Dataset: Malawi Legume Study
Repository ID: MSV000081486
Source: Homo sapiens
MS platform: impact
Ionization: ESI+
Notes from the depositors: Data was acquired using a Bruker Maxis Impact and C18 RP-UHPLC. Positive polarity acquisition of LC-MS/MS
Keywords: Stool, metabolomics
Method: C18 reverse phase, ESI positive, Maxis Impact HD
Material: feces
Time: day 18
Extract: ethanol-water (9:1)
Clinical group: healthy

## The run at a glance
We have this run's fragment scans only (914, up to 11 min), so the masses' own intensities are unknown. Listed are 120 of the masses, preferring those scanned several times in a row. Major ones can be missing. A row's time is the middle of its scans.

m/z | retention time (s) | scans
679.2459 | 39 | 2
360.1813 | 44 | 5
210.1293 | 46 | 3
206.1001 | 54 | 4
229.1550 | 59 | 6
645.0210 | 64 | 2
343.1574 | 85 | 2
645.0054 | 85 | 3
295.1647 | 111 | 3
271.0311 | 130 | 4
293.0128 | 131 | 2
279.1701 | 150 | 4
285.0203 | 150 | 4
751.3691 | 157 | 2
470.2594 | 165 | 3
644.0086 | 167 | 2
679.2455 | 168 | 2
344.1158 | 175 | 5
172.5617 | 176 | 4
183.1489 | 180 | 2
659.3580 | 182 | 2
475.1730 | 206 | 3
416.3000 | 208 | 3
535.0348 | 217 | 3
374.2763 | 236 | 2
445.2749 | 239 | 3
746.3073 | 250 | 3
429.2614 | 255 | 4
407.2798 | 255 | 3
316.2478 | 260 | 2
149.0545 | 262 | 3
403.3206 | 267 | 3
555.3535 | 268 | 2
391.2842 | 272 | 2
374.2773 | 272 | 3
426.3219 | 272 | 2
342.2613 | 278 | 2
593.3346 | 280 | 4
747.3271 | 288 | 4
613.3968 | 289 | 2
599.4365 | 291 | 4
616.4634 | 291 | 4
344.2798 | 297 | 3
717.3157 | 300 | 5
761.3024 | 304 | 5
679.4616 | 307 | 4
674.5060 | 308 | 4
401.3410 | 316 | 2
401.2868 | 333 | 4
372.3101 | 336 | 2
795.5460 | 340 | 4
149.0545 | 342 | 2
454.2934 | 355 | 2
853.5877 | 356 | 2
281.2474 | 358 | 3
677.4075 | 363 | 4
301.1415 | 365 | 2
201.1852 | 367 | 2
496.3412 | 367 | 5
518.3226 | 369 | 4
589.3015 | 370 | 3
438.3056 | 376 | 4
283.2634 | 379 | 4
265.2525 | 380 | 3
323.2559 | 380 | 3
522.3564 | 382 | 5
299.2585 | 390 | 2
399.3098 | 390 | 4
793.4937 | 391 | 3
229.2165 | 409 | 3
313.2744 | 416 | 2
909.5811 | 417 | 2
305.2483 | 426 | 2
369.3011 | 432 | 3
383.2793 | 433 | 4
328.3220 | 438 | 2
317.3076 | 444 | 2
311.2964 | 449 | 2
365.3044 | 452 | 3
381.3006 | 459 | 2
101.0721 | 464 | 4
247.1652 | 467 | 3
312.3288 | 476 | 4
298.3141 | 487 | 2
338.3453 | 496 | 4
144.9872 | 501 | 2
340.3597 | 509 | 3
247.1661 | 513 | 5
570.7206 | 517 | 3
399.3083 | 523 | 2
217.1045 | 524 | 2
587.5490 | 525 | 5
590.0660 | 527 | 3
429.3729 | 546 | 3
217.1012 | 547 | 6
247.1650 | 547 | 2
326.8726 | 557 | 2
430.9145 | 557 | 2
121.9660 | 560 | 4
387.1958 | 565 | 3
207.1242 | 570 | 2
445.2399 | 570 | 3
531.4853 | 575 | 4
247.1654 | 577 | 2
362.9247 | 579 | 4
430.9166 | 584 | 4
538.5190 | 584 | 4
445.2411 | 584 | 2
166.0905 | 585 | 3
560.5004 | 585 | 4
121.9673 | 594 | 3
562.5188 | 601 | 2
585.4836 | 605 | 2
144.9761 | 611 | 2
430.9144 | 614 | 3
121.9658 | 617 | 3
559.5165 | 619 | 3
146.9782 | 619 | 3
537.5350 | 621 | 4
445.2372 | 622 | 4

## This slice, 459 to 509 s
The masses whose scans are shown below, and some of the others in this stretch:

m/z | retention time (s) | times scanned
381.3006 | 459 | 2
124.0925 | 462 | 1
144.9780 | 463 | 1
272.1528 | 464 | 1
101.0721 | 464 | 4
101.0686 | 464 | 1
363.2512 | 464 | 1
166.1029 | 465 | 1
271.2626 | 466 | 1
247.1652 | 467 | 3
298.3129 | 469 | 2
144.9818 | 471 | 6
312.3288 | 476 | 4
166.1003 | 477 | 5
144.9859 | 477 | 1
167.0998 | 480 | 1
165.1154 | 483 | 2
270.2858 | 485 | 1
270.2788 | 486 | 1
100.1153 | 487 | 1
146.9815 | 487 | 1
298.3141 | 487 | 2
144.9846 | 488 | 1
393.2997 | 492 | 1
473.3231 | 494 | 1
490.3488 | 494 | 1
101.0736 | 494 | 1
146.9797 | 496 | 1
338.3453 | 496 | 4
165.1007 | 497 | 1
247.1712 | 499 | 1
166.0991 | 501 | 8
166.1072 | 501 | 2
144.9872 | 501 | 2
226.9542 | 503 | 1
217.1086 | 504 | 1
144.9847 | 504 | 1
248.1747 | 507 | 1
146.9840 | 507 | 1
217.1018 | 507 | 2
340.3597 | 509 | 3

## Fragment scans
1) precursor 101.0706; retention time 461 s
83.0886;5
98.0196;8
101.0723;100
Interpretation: Tentative composition C4H9N2O+. A better scan would help confirm this.

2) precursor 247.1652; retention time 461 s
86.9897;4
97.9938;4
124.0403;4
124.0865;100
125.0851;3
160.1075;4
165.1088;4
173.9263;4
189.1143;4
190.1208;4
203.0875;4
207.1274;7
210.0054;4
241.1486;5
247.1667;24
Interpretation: Tentative composition C12H19N6+. A better scan would help confirm this.
Annotated peaks: 247.1667 C12H19N6+ (precursor); 124.0865 C6H10N3+

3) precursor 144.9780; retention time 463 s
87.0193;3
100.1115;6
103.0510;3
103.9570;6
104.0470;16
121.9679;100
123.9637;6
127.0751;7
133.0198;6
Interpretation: Reads as inorganic or metal-containing ion.

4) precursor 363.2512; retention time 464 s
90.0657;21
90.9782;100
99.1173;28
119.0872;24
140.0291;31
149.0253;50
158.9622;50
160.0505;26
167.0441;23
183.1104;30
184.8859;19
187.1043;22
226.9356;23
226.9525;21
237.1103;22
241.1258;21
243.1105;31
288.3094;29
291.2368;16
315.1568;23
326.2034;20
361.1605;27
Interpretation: Tentative composition C22H35O4+. A better scan would help confirm this. Some main peaks are unassigned, so the spectrum may be mixed.

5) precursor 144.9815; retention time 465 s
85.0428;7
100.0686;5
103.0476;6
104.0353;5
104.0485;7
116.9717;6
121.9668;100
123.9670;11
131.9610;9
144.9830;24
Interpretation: Tentative composition C2H7ClO3P+. A better scan would help confirm this. Some main peaks are unassigned, so the spectrum may be mixed.

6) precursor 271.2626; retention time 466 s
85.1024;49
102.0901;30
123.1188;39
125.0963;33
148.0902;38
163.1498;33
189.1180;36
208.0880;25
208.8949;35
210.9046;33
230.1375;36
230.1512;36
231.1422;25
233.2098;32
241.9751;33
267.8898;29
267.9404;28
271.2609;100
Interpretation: Ion formula C17H35O2+; adduct and structure open. A better scan would help confirm this.

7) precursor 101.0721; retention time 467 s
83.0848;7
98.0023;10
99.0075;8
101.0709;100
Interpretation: Tentative composition C4H9N2O+.

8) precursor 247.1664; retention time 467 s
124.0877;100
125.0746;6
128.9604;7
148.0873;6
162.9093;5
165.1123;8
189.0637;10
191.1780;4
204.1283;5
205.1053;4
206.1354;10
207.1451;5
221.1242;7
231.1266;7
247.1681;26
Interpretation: Ion formula C12H19N6+; adduct and structure open. A better scan would help confirm this.
Annotated peaks: 247.1681 C12H19N6+ (precursor); 165.1123 C8H13N4+; 148.0873 C8H10N3+; 124.0877 C6H10N3+

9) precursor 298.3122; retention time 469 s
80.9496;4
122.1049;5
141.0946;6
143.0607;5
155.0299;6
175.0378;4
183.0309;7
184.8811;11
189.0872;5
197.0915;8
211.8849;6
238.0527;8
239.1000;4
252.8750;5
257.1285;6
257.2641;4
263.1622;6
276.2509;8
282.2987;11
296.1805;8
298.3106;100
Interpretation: Ion formula C19H40NO+; adduct and structure open. A better scan would help confirm this.

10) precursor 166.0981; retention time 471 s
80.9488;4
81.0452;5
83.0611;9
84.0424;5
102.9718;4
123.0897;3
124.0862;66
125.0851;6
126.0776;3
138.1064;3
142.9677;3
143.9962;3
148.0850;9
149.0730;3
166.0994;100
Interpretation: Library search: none. Formula candidates: C8H12N3O+ 0.88. Top candidate: [M+H]+ of C8H11N3O. Assuming C8H12N3O+: fragments: 124.0862 C6H10N3+, 83.0611 C4H7N2+, 81.0452 C4H5N2+.

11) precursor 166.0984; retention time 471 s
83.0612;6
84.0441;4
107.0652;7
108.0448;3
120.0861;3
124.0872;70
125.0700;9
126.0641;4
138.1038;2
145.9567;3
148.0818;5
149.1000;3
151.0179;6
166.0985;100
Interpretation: Likely formula C8H11N3O ([M+H]+, ion C8H12N3O+).
Chance of each structure for C8H11N3O [M+H]+: 0.06 N-(2,4-diaminophenyl)acetamide, CC(=O)Nc1ccc(N)cc1N; 0.05 CC(=O)Nc1ccc(C)c(N)n1 (in silico); 0.04 CC(=O)Nc1nc(N)ccc1C (in silico); 0.04 CC(=O)Nc1cc(C)cc(N)n1 (in silico); 0.81 other
Annotated peaks: 166.0985 C8H12N3O+ (precursor); 125.0700 C6H9N2O+; 124.0872 C6H10N3+; 108.0448 C6H6NO+; 84.0441 C4H6NO+; 83.0612 C4H7N2+

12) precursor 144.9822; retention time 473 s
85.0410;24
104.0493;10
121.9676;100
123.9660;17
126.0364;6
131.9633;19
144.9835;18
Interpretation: Tentative composition C5H2N2NaS+. A better scan would help confirm this. Some main peaks are unassigned, so the spectrum may be mixed.

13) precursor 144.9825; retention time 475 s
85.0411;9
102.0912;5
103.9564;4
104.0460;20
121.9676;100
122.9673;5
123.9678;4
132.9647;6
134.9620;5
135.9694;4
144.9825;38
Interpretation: Reads as inorganic or metal-containing ion.

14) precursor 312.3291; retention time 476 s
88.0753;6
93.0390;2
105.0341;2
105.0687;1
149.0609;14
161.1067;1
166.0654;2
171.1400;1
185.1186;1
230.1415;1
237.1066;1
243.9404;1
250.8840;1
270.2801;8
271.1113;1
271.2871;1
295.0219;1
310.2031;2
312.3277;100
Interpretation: Tentative composition C20H42NO+. A better scan would help confirm this.

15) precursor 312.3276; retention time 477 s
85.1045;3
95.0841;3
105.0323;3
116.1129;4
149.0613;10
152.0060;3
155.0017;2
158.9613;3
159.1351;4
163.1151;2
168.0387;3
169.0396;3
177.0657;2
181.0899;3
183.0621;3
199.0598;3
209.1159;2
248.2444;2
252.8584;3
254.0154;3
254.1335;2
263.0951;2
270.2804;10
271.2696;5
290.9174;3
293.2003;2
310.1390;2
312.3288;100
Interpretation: Tentative composition C20H42NO+. A better scan would help confirm this.

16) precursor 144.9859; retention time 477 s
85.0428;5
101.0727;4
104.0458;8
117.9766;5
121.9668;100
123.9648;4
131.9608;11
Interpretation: Tentative composition C5H2N2NaS+. Some main peaks are unassigned, so the spectrum may be mixed.

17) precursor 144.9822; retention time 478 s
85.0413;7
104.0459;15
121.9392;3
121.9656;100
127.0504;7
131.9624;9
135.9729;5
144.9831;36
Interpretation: Reads as inorganic or metal-containing ion.

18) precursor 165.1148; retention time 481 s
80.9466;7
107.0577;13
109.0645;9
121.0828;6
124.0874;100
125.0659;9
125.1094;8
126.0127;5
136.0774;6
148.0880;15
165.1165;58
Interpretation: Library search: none. Formula candidates: C8H13N4+ 0.76. Assuming C8H13N4+: fragment formulas: 148.0880 C8H10N3+, 124.0874 C6H10N3+. Losses from the precursor: NH3 to 148.0880.

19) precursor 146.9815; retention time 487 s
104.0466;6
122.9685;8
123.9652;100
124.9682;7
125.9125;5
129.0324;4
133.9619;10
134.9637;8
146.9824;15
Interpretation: Reads as inorganic or metal-containing ion.

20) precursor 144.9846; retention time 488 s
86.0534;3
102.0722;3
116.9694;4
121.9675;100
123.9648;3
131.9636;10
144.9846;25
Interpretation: Reads as inorganic or metal-containing ion.

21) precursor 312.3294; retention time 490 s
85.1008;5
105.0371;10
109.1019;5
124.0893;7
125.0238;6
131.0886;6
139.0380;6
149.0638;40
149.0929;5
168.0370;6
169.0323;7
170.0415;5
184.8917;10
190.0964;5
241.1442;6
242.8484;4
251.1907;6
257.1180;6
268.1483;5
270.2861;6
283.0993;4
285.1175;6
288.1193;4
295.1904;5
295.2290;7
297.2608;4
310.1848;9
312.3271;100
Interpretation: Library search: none. Formula: undetermined. Fragments with one fitting formula: 109.1019 C8H13+, 85.1008 C6H13+.

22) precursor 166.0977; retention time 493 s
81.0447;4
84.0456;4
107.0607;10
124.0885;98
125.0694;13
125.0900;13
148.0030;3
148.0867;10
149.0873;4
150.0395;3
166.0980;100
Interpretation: Likely formula C8H11N3O ([M+H]+, ion C8H12N3O+).

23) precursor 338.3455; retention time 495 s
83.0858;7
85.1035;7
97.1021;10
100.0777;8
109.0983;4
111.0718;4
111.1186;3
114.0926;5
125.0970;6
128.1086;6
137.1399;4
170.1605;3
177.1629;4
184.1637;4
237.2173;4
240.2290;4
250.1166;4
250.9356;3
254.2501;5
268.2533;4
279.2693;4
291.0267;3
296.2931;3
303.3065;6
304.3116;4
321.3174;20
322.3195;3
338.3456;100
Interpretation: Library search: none. Formula: undetermined. Losses from the precursor: NH3 to 321.3174, H2O + NH3 to 303.3065. Fragments with one fitting formula: 125.0970 C8H13O+, 114.0926 C6H12NO+, 97.1021 C7H13+, 83.0858 C6H11+.

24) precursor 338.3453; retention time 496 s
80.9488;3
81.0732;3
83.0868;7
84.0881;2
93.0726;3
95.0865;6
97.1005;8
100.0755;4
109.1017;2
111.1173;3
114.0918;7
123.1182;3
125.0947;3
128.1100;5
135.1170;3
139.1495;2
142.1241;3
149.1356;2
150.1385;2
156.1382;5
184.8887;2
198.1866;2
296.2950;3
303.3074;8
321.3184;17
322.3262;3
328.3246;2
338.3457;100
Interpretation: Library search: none. Formula: undetermined. Losses from the precursor: NH3 to 321.3184, H2O + NH3 to 303.3074. Fragments with one fitting formula: 139.1495 C10H19+, 135.1170 C10H15+, 123.1182 C9H15+, 111.1173 C8H15+, 109.1017 C8H13+, 97.1005 C7H13+, 95.0865 C7H11+, 83.0868 C6H11+.

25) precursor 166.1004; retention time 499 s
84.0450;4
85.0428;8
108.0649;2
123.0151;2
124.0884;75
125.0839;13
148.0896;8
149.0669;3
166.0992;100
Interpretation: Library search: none. Formula: undetermined. Losses from the precursor: H2O to 148.0896.

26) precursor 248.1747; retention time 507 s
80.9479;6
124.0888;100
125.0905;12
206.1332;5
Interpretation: Tentative composition C16H23O2+. What was isolated is the M+1 isotope of that ion.

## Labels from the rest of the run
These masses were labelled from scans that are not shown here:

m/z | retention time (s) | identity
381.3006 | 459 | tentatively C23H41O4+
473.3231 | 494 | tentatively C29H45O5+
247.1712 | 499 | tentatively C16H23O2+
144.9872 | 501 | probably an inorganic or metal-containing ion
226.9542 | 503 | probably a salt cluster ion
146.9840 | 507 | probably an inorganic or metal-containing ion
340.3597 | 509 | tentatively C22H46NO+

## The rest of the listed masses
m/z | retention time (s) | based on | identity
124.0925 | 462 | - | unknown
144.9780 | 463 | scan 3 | probably an inorganic or metal-containing ion
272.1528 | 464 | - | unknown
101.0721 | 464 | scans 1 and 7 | tentatively C4H9N2O+
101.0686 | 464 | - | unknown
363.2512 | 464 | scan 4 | tentatively C22H35O4+ (the spectrum may be mixed)
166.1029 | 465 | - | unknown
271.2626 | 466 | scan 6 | probably C17H35O2+
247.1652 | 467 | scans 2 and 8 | tentatively C12H19N6+
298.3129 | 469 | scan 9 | probably C19H40NO+
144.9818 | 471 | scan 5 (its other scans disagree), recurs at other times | tentatively C2H7ClO3P+ (the spectrum may be mixed) (perhaps background, or a peak's tail)
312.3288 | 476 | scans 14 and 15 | tentatively C20H42NO+
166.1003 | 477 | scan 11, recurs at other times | probably C8H11N3O [M+H]+ (perhaps background, or a peak's tail)
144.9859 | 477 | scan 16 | tentatively C5H2N2NaS+ (the spectrum may be mixed)
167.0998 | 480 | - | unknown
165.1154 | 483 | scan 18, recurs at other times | unknown (perhaps background, or a peak's tail)
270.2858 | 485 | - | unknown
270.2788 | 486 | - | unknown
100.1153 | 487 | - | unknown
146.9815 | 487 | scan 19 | probably an inorganic or metal-containing ion
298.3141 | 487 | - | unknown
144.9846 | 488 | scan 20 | probably an inorganic or metal-containing ion
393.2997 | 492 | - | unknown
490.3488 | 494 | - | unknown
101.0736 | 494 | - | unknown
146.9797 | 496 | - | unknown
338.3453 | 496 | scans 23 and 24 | unknown
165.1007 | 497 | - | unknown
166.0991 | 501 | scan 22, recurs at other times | probably C8H11N3O [M+H]+ (perhaps background, or a peak's tail)
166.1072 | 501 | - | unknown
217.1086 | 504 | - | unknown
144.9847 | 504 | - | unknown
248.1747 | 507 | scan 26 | perhaps an isotope peak of C16H23O2+
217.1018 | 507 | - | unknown